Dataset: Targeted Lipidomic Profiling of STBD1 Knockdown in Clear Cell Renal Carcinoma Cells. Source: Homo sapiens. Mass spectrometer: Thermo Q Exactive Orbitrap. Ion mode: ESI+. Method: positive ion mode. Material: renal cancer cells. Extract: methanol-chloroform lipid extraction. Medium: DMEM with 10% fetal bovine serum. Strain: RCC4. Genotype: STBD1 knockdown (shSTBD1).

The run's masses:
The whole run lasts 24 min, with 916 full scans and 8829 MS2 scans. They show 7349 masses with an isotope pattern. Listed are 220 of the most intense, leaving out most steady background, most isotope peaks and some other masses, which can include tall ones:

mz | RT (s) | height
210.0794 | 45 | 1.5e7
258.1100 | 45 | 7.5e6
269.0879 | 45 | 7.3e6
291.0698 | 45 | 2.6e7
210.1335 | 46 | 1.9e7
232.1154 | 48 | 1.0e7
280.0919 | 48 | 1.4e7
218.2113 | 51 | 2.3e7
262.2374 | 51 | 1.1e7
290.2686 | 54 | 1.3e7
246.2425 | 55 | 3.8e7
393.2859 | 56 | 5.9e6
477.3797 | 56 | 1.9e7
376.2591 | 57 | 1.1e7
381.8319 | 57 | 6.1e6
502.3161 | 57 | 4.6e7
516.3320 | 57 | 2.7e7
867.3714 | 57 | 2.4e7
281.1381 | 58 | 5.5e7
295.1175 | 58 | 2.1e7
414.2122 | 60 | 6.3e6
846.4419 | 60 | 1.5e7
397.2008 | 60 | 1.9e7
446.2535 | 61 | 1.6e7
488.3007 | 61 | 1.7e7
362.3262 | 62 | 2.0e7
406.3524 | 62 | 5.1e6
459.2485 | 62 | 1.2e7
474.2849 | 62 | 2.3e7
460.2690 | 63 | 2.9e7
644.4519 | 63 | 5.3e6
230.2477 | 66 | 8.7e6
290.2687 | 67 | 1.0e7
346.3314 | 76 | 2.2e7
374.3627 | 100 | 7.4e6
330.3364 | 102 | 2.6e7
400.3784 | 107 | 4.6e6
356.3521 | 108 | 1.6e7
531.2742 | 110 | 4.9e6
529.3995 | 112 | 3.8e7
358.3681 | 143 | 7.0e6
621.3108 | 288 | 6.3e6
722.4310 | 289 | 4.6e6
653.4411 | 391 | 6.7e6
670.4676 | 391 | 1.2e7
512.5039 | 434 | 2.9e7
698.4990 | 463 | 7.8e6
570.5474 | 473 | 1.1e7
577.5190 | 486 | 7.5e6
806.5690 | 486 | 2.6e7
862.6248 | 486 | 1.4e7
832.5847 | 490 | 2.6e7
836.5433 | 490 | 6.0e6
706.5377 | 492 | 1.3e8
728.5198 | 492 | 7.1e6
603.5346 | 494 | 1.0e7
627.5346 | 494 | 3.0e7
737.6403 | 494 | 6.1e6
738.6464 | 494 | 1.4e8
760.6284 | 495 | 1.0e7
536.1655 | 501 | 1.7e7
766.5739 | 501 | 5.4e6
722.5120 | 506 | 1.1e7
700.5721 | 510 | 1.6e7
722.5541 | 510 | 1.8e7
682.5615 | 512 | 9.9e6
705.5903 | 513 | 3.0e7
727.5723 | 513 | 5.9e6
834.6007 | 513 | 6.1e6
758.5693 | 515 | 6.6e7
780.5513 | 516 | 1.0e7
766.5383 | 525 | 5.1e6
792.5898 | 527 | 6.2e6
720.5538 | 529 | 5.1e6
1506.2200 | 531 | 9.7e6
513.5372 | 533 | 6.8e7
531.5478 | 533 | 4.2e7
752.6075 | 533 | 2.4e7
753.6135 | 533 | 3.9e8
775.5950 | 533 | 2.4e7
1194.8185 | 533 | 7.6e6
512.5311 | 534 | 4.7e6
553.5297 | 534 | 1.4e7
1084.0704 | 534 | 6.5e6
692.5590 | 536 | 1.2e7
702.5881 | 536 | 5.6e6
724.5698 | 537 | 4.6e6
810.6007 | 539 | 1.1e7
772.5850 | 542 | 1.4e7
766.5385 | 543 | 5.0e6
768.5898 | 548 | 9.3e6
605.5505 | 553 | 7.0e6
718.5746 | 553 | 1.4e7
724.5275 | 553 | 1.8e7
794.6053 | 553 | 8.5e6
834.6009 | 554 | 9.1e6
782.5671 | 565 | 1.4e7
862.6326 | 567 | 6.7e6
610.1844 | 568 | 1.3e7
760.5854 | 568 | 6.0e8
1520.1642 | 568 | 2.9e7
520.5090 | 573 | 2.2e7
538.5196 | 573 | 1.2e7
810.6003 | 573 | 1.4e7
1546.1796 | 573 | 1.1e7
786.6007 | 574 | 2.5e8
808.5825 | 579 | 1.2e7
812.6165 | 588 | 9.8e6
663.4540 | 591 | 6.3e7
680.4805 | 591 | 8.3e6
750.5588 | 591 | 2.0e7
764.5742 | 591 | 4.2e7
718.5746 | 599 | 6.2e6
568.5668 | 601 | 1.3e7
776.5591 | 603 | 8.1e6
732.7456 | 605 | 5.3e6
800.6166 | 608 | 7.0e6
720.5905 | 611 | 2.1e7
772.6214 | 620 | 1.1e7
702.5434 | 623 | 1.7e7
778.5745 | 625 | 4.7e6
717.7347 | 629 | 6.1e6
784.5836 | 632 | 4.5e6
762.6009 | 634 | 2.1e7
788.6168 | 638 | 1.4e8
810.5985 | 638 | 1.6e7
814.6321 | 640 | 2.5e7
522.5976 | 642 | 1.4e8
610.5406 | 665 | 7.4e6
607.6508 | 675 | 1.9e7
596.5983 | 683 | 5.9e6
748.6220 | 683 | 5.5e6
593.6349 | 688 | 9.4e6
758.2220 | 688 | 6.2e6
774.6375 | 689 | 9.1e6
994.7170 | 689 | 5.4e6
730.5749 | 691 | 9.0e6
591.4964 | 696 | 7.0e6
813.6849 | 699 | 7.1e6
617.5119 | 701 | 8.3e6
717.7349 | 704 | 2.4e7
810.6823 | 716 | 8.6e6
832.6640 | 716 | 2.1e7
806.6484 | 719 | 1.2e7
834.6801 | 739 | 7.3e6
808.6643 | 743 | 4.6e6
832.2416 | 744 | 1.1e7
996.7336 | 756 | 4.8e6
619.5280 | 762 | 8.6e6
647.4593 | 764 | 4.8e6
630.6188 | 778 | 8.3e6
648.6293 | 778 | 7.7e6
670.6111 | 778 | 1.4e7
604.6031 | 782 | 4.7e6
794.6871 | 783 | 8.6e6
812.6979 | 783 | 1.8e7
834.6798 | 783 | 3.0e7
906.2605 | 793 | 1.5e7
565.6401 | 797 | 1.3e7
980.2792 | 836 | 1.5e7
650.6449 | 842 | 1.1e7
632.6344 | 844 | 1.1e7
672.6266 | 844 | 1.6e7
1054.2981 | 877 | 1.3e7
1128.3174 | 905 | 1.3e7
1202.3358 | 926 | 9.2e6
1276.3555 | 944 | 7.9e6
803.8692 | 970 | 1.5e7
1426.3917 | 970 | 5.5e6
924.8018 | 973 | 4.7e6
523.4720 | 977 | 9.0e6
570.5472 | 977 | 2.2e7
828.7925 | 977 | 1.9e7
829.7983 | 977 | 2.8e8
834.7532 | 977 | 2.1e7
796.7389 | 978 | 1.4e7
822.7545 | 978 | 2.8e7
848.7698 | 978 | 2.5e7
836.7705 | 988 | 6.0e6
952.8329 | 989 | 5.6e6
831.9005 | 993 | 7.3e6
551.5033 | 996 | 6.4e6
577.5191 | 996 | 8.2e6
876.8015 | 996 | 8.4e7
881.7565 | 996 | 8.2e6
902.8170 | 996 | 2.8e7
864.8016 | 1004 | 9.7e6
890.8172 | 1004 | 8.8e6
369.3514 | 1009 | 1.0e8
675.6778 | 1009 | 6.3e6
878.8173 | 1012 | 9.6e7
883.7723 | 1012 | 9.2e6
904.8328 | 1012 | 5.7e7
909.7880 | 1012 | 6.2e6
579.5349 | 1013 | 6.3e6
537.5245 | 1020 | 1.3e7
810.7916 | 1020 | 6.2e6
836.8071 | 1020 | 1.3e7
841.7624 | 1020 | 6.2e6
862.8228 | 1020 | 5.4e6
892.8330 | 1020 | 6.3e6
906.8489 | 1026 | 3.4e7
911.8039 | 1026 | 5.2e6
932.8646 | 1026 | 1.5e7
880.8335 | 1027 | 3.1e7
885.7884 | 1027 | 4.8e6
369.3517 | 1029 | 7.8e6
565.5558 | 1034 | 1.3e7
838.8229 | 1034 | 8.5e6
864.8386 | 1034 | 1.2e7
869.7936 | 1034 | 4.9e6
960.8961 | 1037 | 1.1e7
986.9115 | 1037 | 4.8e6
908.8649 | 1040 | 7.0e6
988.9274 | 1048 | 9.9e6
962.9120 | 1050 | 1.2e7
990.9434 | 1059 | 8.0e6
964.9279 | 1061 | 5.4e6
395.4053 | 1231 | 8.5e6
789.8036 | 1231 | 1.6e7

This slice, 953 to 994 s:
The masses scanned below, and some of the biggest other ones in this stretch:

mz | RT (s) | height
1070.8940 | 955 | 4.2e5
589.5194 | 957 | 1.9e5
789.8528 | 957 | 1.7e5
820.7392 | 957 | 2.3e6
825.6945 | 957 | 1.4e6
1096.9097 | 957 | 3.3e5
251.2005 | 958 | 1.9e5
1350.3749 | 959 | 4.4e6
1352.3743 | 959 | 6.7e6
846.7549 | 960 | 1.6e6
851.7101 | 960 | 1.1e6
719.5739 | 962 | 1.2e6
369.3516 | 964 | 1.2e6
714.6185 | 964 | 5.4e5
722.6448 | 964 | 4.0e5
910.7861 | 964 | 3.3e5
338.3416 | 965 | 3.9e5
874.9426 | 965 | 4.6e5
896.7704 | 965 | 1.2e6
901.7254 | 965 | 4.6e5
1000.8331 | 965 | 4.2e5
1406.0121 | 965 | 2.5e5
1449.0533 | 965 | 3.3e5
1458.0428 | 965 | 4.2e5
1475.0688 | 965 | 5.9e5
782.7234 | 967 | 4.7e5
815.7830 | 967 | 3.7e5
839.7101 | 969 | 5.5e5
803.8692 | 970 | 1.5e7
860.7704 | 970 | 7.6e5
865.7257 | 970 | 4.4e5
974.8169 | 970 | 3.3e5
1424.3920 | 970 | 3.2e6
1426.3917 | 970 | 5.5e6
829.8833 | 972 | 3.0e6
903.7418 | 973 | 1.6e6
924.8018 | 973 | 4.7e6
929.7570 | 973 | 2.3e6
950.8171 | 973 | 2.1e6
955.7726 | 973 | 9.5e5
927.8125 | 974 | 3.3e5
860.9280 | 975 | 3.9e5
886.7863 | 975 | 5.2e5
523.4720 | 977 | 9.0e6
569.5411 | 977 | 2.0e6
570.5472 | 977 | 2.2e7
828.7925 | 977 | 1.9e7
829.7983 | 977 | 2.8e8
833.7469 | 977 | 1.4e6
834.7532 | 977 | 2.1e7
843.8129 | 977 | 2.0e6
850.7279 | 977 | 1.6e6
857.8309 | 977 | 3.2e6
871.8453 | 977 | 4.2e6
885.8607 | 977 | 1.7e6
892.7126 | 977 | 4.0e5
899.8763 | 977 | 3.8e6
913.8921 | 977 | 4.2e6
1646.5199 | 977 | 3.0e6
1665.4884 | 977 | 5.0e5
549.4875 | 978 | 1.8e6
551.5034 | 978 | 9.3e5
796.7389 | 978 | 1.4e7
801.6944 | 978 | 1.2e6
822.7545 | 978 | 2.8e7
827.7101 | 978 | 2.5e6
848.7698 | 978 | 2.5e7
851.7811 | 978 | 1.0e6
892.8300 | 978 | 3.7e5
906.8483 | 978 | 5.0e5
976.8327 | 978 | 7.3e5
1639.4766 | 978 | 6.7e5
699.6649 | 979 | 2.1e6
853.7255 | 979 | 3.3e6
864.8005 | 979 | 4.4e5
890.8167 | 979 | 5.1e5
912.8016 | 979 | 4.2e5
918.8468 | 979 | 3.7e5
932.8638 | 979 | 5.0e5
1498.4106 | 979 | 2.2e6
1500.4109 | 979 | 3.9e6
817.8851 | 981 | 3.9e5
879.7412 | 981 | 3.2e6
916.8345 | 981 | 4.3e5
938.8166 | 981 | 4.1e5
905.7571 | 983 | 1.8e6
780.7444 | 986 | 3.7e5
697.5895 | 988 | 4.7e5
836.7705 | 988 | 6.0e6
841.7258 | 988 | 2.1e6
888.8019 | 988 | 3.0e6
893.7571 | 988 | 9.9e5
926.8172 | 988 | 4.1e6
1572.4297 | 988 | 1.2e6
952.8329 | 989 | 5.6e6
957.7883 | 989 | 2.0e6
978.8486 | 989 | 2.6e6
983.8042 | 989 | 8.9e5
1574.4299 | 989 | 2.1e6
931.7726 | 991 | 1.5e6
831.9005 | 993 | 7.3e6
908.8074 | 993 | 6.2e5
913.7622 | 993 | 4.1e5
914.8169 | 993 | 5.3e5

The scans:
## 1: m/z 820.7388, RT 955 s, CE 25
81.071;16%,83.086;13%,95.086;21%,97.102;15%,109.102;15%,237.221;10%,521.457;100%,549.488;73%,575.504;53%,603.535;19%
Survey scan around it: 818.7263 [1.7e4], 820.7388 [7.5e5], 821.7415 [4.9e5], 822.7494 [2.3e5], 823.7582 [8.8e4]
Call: Lipid: TG 48:2 (C51H94O6, [M+NH4]+).
Fragment ions: 81.071 C6H9+; 83.086 C6H11+; 95.086 C7H11+; 97.102 C7H13+; 109.102 C8H13+

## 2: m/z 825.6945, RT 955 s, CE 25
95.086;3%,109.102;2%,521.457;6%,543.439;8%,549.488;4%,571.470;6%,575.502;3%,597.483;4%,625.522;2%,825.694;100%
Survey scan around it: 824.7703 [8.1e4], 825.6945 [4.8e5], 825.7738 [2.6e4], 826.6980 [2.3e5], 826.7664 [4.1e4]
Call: Appears at about the same time as scan 1, and together they fit one molecule, C51H94O6, as [M+NH4]+ there and [M+Na]+ here. That would make the ion C51H94NaO6+.
Fragment ions: 95.086 C7H11+; 109.102 C8H13+; 521.457 C31H62NaO4+; 549.488 C33H66NaO4+; 575.502 C35H68NaO4+; 825.694 C51H94NaO6+ precursor

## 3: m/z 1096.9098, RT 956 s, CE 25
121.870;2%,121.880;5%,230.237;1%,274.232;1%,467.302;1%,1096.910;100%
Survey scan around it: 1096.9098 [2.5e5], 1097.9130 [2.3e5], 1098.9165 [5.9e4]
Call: Likely siloxane background ion. A better scan would help confirm this. (p = 0.93)

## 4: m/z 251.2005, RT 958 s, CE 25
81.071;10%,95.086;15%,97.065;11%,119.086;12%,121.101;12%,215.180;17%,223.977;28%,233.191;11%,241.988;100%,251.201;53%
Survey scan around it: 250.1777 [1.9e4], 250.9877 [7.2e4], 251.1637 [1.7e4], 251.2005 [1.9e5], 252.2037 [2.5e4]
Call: Ion formula C16H27O2+; adduct and structure open.

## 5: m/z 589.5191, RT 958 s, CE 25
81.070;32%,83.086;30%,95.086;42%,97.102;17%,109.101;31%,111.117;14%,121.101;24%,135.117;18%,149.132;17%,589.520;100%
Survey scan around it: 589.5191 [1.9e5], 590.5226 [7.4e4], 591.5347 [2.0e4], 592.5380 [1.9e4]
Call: Likely formula C38H70O5 ([M+H-H2O]+, ion C38H69O4+). (p = 0.83).
Fragment ions: 81.070 C6H9+; 83.086 C6H11+; 95.086 C7H11+; 97.102 C7H13+; 109.101 C8H13+; 111.117 C8H15+; 121.101 C9H13+; 135.117 C10H15+; 149.132 C11H17+; 589.520 C38H69O4+ precursor

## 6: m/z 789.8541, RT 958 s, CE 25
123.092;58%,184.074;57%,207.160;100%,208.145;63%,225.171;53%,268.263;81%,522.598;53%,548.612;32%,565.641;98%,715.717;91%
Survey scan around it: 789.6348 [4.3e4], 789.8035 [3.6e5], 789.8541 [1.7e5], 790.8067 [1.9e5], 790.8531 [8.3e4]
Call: Fragments with one fitting formula: 123.092 C7H11N2+. The spectrum may be mixed.

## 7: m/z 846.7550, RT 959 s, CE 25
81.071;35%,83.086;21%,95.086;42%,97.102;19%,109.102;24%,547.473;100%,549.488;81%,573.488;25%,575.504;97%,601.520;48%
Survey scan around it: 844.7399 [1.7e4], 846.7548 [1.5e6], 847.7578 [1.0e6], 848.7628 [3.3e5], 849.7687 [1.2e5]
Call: Level 3: TG 50:3 | C53H96O6 | [M+NH4]+.
Fragment ions: 81.071 C6H9+; 83.086 C6H11+; 95.086 C7H11+; 97.102 C7H13+; 109.102 C8H13+; 601.520 C39H69O4+

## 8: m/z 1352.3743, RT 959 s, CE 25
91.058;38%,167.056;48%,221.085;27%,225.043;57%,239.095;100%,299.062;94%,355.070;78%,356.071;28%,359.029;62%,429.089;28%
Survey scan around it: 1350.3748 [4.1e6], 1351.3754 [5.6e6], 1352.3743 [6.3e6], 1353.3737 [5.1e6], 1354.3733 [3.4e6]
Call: Likely siloxane background ion. (p = 0.95)

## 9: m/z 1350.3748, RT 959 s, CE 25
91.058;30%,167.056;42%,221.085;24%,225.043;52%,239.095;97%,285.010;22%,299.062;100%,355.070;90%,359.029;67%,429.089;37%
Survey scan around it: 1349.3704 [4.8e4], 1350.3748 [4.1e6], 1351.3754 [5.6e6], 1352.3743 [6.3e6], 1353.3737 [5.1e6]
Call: Likely siloxane background ion. (p = 0.95)

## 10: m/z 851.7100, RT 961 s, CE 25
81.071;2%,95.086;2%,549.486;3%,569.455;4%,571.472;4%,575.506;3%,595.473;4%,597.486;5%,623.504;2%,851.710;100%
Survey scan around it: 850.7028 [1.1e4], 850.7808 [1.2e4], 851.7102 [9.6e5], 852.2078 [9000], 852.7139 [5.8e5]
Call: Appears at about the same time as scan 7, and the two masses fit one molecule, C53H96O6, as [M+NH4]+ there and [M+Na]+ here. That would make the ion C53H96NaO6+.
Fragment ions: 81.071 C6H9+; 95.086 C7H11+; 571.472 C35H64NaO4+; 575.506 C37H67O4+; 595.473 C37H64NaO4+; 623.504 C39H68NaO4+; 851.710 C53H96NaO6+ precursor

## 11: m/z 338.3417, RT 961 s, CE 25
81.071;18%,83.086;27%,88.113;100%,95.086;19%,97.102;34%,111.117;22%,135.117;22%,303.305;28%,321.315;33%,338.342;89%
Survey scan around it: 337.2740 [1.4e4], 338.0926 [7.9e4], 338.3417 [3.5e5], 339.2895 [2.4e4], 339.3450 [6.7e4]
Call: Likely formula C22H43NO ([M+H]+, ion C22H44NO+). (p = 0.92). Likely class: Fatty Acyls.
Fragment ions: 81.071 C6H9+; 83.086 C6H11+; 88.113 C5H14N+; 95.086 C7H11+; 97.102 C7H13+; 111.117 C8H15+; 135.117 C10H15+; 338.342 C22H44NO+ precursor

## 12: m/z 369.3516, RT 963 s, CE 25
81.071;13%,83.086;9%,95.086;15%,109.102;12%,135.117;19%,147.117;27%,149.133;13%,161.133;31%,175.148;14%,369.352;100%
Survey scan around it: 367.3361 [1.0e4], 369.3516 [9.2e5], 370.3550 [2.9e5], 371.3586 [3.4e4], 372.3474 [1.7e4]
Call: [M+H-2H2O]+ of C27H48O2; a weak lead is 5-beta-cholestan-3-beta,6-beta-diol, CC(C)CCCC(C)C1CCC2C3CC(O)C4CC(O)CCC4(C)C3CCC12C or something close to it. (p = 0.68). Likely class: Steroids and steroid derivatives.
Fragment ions: 81.071 C6H9+; 83.086 C6H11+; 95.086 C7H11+; 109.102 C8H13+; 135.117 C10H15+; 147.117 C11H15+; 149.133 C11H17+; 161.133 C12H17+; 175.148 C13H19+ (loss of C14H26); 369.352 C27H45+ precursor

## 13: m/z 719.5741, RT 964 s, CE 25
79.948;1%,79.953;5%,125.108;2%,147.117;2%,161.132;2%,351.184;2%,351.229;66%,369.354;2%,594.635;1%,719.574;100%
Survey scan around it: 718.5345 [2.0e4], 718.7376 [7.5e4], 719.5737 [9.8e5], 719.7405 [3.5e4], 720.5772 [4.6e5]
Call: Ion formula C49H76NaO2+; adduct and structure open. This ion alone may not settle the call.

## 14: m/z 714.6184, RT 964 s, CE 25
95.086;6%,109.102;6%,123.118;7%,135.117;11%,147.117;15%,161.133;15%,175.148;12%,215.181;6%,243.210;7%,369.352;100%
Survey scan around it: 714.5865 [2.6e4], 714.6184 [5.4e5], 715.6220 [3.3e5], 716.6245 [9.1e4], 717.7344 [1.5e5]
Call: CE 22:6, C49H76O2, [M+NH4]+; cholesteryl ester by its class-specific fragments.
Fragment ions: 95.086 C7H11+; 109.102 C8H13+; 123.118 C9H15+; 135.117 C10H15+; 147.117 C11H15+; 161.133 C12H17+; 175.148 C13H19+; 215.181 C16H23+

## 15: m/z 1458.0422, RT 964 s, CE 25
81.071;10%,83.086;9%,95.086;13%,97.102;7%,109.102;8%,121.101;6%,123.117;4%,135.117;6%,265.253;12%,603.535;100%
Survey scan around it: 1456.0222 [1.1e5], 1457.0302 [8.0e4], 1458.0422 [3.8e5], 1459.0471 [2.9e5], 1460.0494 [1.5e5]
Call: Ion formula C81H151O17P2+; adduct and structure open. Much of the strong signal is not assigned to this ion.

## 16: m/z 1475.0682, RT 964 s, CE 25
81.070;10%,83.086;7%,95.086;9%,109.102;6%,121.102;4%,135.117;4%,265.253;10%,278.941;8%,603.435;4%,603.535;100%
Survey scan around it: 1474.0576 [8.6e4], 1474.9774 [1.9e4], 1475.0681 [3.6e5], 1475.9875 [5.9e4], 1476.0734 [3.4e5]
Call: Ion formula C81H154NO17P2+; adduct and structure open. Much of the strong signal is not assigned to this ion.

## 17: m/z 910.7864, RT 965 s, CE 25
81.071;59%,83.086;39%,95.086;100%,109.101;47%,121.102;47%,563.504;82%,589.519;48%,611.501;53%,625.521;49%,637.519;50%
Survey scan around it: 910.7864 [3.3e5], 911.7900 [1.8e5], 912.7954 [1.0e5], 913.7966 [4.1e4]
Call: [M+NH4]+ of TG 55:6, C58H100O6 (rule-based lipid annotation).
Fragment ions: 81.071 C6H9+; 83.086 C6H11+; 95.086 C7H11+; 109.101 C8H13+; 121.102 C9H13+; 625.521 C41H69O4+

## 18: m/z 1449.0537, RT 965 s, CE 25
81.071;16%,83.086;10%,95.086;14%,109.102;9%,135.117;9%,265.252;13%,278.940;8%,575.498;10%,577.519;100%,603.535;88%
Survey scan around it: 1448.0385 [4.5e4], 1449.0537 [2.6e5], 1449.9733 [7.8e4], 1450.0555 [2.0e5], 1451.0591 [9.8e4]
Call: Ion formula C79H152NO17P2+; adduct and structure open. Much of the strong signal is not assigned to this ion.

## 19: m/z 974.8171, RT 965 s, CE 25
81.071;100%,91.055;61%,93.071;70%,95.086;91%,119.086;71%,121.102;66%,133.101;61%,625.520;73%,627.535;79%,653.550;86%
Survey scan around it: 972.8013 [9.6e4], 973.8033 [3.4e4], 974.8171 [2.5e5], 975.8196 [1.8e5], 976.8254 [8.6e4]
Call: Best ion formula, uncertain: C63H108NO6+.
Fragment ions: 81.071 C6H9+; 91.055 C7H7+; 93.071 C7H9+; 95.086 C7H11+; 119.086 C9H11+; 121.102 C9H13+; 133.101 C10H13+

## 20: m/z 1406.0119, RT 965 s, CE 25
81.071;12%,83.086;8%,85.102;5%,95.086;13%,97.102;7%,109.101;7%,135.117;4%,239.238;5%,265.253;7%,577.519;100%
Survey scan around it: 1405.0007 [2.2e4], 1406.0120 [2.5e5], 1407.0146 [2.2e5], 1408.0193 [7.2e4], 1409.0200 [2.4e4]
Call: Ion formula C77H147O17P2+; adduct and structure open. Much of the strong signal is not assigned to this ion.

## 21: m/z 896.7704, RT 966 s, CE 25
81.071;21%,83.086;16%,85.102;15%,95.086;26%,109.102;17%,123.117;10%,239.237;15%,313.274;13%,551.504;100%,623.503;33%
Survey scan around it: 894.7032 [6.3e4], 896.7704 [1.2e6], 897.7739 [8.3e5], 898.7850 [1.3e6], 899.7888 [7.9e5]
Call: Lipid: TG 54:6 (C57H98O6, [M+NH4]+).
Fragment ions: 81.071 C6H9+; 83.086 C6H11+; 85.102 C6H13+; 95.086 C7H11+; 109.102 C8H13+; 123.117 C9H15+; 239.237 C16H31O+

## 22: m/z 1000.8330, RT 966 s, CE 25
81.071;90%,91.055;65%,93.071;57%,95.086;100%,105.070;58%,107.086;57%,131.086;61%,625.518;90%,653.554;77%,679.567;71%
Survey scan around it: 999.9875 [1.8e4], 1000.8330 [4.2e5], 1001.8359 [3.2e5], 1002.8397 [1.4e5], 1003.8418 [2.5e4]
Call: Best ion formula, uncertain: C65H110NO6+.
Fragment ions: 81.071 C6H9+; 91.055 C7H7+; 93.071 C7H9+; 95.086 C7H11+; 105.070 C8H9+; 107.086 C8H11+; 131.086 C10H11+; 653.554 C43H73O4+

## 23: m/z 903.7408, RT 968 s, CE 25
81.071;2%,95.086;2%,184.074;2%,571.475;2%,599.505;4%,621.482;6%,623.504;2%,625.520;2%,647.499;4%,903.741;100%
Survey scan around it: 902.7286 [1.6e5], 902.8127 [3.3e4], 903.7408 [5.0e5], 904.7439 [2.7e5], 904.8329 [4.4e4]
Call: Fragments with one fitting formula: 95.086 C7H11+, 81.071 C6H9+.

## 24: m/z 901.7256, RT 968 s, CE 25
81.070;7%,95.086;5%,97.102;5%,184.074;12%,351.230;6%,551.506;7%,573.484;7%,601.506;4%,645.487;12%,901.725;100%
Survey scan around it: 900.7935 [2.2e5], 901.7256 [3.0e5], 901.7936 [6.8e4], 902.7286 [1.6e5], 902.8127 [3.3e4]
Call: Elutes with scan 21, and the two masses fit one molecule, C57H98O6, as [M+NH4]+ there and [M+Na]+ here. From this scan alone: Fragments with one fitting formula: 97.102 C7H13+, 95.086 C7H11+, 81.070 C6H9+.

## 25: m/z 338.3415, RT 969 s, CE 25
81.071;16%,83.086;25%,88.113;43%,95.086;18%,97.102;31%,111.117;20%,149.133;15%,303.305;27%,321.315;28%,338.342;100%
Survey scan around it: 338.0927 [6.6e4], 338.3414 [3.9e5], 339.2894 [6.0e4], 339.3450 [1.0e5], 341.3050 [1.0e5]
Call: Likely formula C22H43NO ([M+H]+, ion C22H44NO+). (p = 0.93). Likely class: Fatty Acyls.
Fragment ions: 81.071 C6H9+; 83.086 C6H11+; 88.113 C5H14N+; 95.086 C7H11+; 97.102 C7H13+; 111.117 C8H15+; 149.133 C11H17+; 338.342 C22H44NO+ precursor

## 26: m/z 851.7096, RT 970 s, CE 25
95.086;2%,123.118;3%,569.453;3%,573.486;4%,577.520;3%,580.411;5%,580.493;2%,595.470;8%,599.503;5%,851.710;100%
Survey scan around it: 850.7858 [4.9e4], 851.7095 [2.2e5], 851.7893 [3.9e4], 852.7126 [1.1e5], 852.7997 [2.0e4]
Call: Elutes with scan 7, and together they fit one molecule, C53H96O6, as [M+NH4]+ there and [M+Na]+ here. That would make the ion C53H96NaO6+.

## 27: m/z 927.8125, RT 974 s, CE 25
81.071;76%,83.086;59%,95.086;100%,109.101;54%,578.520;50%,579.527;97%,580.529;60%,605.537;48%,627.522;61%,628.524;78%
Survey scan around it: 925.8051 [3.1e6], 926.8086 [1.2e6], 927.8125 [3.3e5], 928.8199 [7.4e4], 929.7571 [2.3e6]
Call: Ion formula C58H107N2O6+; adduct and structure open. This ion alone may not settle the call. (p = 0.97).
Fragment ions: 81.071 C6H9+; 83.086 C6H11+; 95.086 C7H11+; 109.101 C8H13+; 578.520 C39H66N2O+•; 579.527 C39H67N2O+

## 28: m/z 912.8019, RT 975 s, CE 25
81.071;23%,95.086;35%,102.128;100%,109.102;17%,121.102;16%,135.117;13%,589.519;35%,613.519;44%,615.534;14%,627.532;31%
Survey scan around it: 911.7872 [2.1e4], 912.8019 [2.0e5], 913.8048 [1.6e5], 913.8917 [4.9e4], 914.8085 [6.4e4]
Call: Ion formula C58H106NO6+; adduct and structure open. (p = 0.98).
Fragment ions: 81.071 C6H9+; 95.086 C7H11+; 109.102 C8H13+; 121.102 C9H13+; 135.117 C10H15+

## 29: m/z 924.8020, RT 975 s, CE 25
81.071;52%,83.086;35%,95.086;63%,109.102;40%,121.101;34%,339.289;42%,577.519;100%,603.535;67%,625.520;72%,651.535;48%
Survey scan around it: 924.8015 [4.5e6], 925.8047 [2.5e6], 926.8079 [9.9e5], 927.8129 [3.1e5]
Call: Level 3: TG 56:6 | C59H102O6 | [M+NH4]+. Only the total of carbons and double bonds is known.
Fragment ions: 81.071 C6H9+; 83.086 C6H11+; 95.086 C7H11+; 109.102 C8H13+; 121.101 C9H13+

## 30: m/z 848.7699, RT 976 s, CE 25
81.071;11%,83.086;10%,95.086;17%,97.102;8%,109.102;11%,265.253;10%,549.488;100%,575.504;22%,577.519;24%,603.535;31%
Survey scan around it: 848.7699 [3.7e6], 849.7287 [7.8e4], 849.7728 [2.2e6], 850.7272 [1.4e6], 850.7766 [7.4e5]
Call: triacylglycerol; TG 50:2; C53H98O6; [M+NH4]+.
Fragment ions: 81.071 C6H9+; 83.086 C6H11+; 95.086 C7H11+; 97.102 C7H13+; 109.102 C8H13+

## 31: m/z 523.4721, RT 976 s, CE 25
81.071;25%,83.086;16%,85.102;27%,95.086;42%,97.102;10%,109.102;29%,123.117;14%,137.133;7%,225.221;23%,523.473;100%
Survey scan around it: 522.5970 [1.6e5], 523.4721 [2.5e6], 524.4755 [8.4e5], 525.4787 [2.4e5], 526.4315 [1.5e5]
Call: Best ion formula, uncertain: C33H63O4+. (p = 0.66).
Fragment ions: 81.071 C6H9+; 83.086 C6H11+; 85.102 C6H13+; 95.086 C7H11+; 97.102 C7H13+; 109.102 C8H13+; 123.117 C9H15+; 137.133 C10H17+; 523.473 C33H63O4+ precursor

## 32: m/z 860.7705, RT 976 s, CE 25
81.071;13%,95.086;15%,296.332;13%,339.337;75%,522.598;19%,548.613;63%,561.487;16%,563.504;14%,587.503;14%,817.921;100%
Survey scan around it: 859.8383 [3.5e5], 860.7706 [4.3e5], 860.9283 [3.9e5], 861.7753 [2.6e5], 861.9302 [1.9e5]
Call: Ion formula C54H102NO6+; adduct and structure open. The spectrum may be mixed.

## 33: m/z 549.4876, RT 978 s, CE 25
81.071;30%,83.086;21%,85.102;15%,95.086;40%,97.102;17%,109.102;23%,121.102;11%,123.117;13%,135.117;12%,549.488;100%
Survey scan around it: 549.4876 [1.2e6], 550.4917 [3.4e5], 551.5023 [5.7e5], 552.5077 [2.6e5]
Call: Ion formula C35H65O4+; adduct and structure open. (p = 1.00). Likely class: Glycerolipids.
Fragment ions: 81.071 C6H9+; 83.086 C6H11+; 85.102 C6H13+; 95.086 C7H11+; 97.102 C7H13+; 109.102 C8H13+; 121.102 C9H13+; 123.117 C9H15+; 135.117 C10H15+; 549.488 C35H65O4+ precursor

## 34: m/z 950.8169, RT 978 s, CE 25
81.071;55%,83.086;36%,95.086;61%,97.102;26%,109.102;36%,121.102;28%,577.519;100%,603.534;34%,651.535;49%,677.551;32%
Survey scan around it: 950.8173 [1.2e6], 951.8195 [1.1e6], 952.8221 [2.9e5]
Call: Ion formula C61H108NO6+; adduct and structure open. (p = 1.00). Likely class: Glycerolipids.
Fragment ions: 81.071 C6H9+; 83.086 C6H11+; 95.086 C7H11+; 97.102 C7H13+; 109.102 C8H13+; 121.102 C9H13+

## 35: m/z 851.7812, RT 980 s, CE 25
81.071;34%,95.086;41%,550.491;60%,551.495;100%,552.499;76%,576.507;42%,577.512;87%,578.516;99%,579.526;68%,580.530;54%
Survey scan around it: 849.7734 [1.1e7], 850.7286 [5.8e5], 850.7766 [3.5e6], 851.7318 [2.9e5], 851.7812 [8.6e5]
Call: Ion formula C52H103N2O6+; adduct and structure open. This ion alone may not settle the call. (p = 0.97).
Fragment ions: 81.071 C6H9+; 95.086 C7H11+; 578.516 C36H68NO4+

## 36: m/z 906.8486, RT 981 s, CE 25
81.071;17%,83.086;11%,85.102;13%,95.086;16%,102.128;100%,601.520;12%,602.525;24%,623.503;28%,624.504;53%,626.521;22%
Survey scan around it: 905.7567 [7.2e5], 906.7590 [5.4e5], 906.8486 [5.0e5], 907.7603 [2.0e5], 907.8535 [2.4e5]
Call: Best ion formula, uncertain: C57H112NO6+. (p = 0.59) The spectrum may be mixed.
Fragment ions: 81.071 C6H9+; 83.086 C6H11+; 85.102 C6H13+; 95.086 C7H11+

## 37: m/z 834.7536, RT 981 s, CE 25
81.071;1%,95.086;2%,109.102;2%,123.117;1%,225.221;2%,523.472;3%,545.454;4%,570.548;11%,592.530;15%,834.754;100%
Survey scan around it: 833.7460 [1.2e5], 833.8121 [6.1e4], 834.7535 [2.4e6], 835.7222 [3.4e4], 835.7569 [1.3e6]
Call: Best ion formula, uncertain: C52H100NO6+.

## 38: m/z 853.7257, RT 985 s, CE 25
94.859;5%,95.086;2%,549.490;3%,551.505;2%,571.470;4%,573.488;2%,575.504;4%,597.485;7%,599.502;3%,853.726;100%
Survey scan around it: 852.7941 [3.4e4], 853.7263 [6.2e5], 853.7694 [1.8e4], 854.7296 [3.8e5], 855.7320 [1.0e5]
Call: Elutes with scan 30, and the two masses fit one molecule, C53H98O6, as [M+NH4]+ there and [M+Na]+ here. So this ion is probably C53H98NaO6+.
Fragment ions: 95.086 C7H11+; 549.490 C35H65O4+; 573.488 C35H66NaO4+; 575.504 C35H68NaO4+; 853.726 C53H98NaO6+ precursor

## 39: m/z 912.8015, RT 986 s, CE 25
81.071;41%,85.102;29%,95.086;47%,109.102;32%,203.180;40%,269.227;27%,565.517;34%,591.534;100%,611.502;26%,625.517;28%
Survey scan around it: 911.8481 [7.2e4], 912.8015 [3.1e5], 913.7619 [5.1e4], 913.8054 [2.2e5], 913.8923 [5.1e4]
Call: Ion formula C58H106NO6+; adduct and structure open. (p = 0.99).
Fragment ions: 81.071 C6H9+; 85.102 C6H13+; 95.086 C7H11+; 109.102 C8H13+; 203.180 C15H23+

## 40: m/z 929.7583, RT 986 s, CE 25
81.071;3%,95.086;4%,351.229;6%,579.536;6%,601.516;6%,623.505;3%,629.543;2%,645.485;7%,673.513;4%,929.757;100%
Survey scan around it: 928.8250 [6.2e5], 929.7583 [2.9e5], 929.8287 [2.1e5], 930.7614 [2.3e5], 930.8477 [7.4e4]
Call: Elutes with scan 29, and together they fit one molecule, C59H102O6, as [M+NH4]+ there and [M+Na]+ here. So this ion is probably C59H102NaO6+.

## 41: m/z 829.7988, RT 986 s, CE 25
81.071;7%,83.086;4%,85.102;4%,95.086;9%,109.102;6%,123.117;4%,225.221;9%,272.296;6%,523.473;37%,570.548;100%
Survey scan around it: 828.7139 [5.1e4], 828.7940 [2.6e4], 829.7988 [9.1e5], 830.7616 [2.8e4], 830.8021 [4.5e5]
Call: Fragments with one fitting formula: 109.102 C8H13+, 95.086 C7H11+, 81.071 C6H9+.

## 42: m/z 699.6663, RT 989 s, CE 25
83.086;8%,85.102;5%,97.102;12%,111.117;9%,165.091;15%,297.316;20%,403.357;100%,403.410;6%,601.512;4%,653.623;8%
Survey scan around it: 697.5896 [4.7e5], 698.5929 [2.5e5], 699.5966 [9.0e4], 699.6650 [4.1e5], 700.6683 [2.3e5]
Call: Fragments with one fitting formula: 111.117 C8H15+, 97.102 C7H13+, 85.102 C6H13+, 83.086 C6H11+.

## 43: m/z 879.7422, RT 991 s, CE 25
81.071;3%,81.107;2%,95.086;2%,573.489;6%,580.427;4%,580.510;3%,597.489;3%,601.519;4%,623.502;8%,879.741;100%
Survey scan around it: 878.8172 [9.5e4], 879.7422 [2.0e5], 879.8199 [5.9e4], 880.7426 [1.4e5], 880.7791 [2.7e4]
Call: Ion formula C55H100NaO6+; adduct and structure open. (p = 0.95). Likely class: Glycerolipids. A better scan would help confirm this.
Fragment ions: 81.071 C6H9+; 95.086 C7H11+; 573.489 C35H66NaO4+; 597.489 C37H66NaO4+; 601.519 C37H70NaO4+; 879.741 C55H100NaO6+ precursor

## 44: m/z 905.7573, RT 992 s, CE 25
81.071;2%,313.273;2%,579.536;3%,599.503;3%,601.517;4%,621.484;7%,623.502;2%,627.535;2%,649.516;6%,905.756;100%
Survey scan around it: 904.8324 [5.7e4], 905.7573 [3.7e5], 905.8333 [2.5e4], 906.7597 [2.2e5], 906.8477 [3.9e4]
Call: Best ion formula, uncertain: C57H102NaO6+. A better scan would help confirm this.

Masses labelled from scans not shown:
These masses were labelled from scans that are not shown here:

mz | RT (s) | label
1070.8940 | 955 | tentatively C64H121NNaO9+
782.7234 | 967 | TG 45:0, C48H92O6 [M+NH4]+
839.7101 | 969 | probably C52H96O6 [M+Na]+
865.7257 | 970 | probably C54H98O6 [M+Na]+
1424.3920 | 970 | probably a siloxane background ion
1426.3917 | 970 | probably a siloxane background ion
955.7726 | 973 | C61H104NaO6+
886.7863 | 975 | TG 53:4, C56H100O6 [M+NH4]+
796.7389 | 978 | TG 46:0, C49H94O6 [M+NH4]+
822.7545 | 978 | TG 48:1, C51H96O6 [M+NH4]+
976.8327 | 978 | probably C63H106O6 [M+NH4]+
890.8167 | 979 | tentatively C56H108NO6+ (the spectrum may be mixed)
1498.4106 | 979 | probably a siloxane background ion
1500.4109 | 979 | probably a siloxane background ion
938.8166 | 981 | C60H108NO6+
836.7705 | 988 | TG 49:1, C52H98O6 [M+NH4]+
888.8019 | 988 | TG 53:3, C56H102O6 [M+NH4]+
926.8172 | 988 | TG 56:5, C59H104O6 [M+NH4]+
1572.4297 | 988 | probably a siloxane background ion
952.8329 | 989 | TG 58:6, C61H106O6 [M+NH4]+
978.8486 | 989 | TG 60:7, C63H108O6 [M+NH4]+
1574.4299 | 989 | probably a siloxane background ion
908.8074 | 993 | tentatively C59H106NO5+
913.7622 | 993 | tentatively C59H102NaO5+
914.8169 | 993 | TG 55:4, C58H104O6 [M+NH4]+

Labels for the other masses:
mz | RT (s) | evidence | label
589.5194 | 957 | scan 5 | probably C38H70O5 [M+H-H2O]+
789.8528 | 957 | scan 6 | unknown
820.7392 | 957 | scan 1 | TG 48:2, C51H94O6 [M+NH4]+
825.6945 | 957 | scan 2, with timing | probably [M+Na]+ of the molecule that gives 820.7392 (TG 48:2)
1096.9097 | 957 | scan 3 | probably a siloxane background ion
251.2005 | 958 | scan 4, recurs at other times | probably C16H27O2+ (perhaps background, or a peak's tail)
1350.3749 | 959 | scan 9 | probably a siloxane background ion
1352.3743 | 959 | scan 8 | probably a siloxane background ion
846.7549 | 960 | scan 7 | TG 50:3, C53H96O6 [M+NH4]+
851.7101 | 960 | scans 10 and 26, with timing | probably [M+Na]+ of the molecule that gives 846.7549 (TG 50:3)
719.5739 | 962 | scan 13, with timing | probably [M+Na]+ of the molecule that gives 714.6185 (CE 22:6)
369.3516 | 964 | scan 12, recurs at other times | tentatively 5-beta-cholestan-3-beta,6-beta-diol or an isomer, C27H48O2 [M+H-2H2O]+ (perhaps background, or a peak's tail)
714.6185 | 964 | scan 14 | CE 22:6, C49H76O2 [M+NH4]+
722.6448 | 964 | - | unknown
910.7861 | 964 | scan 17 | TG 55:6, C58H100O6 [M+NH4]+
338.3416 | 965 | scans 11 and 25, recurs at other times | probably C22H43NO [M+H]+ (perhaps background, or a peak's tail)
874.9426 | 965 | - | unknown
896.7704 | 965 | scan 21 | TG 54:6, C57H98O6 [M+NH4]+
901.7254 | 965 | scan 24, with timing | probably [M+Na]+ of the molecule that gives 896.7704 (TG 54:6)
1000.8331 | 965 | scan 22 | tentatively C65H110NO6+
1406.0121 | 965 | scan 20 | probably C77H147O17P2+ (the spectrum may be mixed)
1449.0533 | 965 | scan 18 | probably C79H152NO17P2+ (the spectrum may be mixed)
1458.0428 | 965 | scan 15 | probably C81H151O17P2+ (the spectrum may be mixed)
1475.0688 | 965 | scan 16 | probably C81H154NO17P2+ (the spectrum may be mixed)
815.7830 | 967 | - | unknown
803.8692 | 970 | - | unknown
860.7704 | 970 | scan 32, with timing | probably [M+NH4]+ of the molecule that gives 865.7257 (C54H98O6)
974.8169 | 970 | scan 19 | tentatively C63H108NO6+
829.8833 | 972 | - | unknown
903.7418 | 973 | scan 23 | unknown
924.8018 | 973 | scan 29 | TG 56:6, C59H102O6 [M+NH4]+
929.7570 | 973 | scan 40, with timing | probably [M+Na]+ of the molecule that gives 924.8018 (TG 56:6)
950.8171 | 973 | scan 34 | C61H108NO6+
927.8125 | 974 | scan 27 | probably C58H107N2O6+
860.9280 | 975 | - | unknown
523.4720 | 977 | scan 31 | tentatively C33H63O4+
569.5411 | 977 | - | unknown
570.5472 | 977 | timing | probably an in-source fragment of the molecule that gives 834.7532 (tentatively C52H100NO6+)
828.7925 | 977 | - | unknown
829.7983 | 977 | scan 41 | unknown
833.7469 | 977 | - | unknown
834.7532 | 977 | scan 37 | tentatively C52H100NO6+
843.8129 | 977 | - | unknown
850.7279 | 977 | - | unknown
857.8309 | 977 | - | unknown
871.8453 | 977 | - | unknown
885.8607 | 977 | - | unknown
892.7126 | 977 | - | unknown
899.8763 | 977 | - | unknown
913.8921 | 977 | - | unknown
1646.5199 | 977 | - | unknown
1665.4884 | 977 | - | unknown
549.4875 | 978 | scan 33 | C35H65O4+
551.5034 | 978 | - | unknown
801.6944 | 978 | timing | probably [M+Na]+ of the molecule that gives 796.7389 (TG 46:0)
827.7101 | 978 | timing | probably [M+Na]+ of the molecule that gives 822.7545 (TG 48:1)
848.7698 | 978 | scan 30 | TG 50:2, C53H98O6 [M+NH4]+
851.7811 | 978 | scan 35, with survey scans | probably an isotope peak of 848.7698, and not the ion that its scan alone suggests
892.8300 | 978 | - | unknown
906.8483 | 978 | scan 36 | tentatively C57H112NO6+ (the spectrum may be mixed)
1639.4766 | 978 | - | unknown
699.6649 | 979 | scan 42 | unknown
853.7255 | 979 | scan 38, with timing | probably [M+Na]+ of the molecule that gives 848.7698 (TG 50:2)
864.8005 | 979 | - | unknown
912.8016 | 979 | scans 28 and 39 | C58H106NO6+
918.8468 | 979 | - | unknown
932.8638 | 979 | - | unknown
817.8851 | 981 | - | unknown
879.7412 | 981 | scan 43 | probably C55H100NaO6+
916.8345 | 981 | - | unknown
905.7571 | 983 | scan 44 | tentatively C57H102NaO6+
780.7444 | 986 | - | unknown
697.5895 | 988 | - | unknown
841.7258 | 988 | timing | probably [M+Na]+ of the molecule that gives 836.7705 (TG 49:1)
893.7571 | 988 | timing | probably [M+Na]+ of the molecule that gives 888.8019 (TG 53:3)
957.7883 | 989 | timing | probably [M+Na]+ of the molecule that gives 952.8329 (TG 58:6)
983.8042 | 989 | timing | probably [M+Na]+ of the molecule that gives 978.8486 (TG 60:7)
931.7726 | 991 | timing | probably [M+Na]+ of the molecule that gives 926.8172 (TG 56:5)
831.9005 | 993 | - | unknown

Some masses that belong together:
- At 957 s, 2 masses probably come from one molecule, TG 48:2 (C51H94O6): 820.7392 [M+NH4]+ and 825.6945 [M+Na]+.
- At 960 s, 2 masses probably come from one molecule, TG 50:3 (C53H96O6): 846.7549 [M+NH4]+ and 851.7101 [M+Na]+.
- At 964 s, 2 masses probably come from one molecule, CE 22:6 (C49H76O2): 714.6185 [M+NH4]+ and 719.5739 [M+Na]+.
- At 965 s, 2 masses probably come from one molecule, TG 54:6 (C57H98O6): 896.7704 [M+NH4]+ and 901.7254 [M+Na]+.
- At 970 s, 2 masses probably come from one molecule, C54H98O6: 865.7257 [M+Na]+ and 860.7704 [M+NH4]+.
- At 973 s, 2 masses probably come from one molecule, TG 56:6 (C59H102O6): 924.8018 [M+NH4]+ and 929.7570 [M+Na]+.
- At 978 s, 2 masses probably come from one molecule, TG 50:2 (C53H98O6): 848.7698 [M+NH4]+ and 853.7255 [M+Na]+.
- At 978 s, 2 masses probably come from one molecule, TG 48:1 (C51H96O6): 822.7545 [M+NH4]+ and 827.7101 [M+Na]+.
- At 978 s, 2 masses probably come from one molecule, TG 46:0 (C49H94O6): 796.7389 [M+NH4]+ and 801.6944 [M+Na]+.
- At 988 s, 2 masses probably come from one molecule, TG 49:1 (C52H98O6): 836.7705 [M+NH4]+ and 841.7258 [M+Na]+.
- At 988 s, 2 masses probably come from one molecule, TG 56:5 (C59H104O6): 926.8172 [M+NH4]+ and 931.7726 [M+Na]+.
- At 988 s, 2 masses probably come from one molecule, TG 53:3 (C56H102O6): 888.8019 [M+NH4]+ and 893.7571 [M+Na]+.
- At 989 s, 2 masses probably come from one molecule, TG 58:6 (C61H106O6): 952.8329 [M+NH4]+ and 957.7883 [M+Na]+.
- At 989 s, 2 masses probably come from one molecule, TG 60:7 (C63H108O6): 978.8486 [M+NH4]+ and 983.8042 [M+Na]+.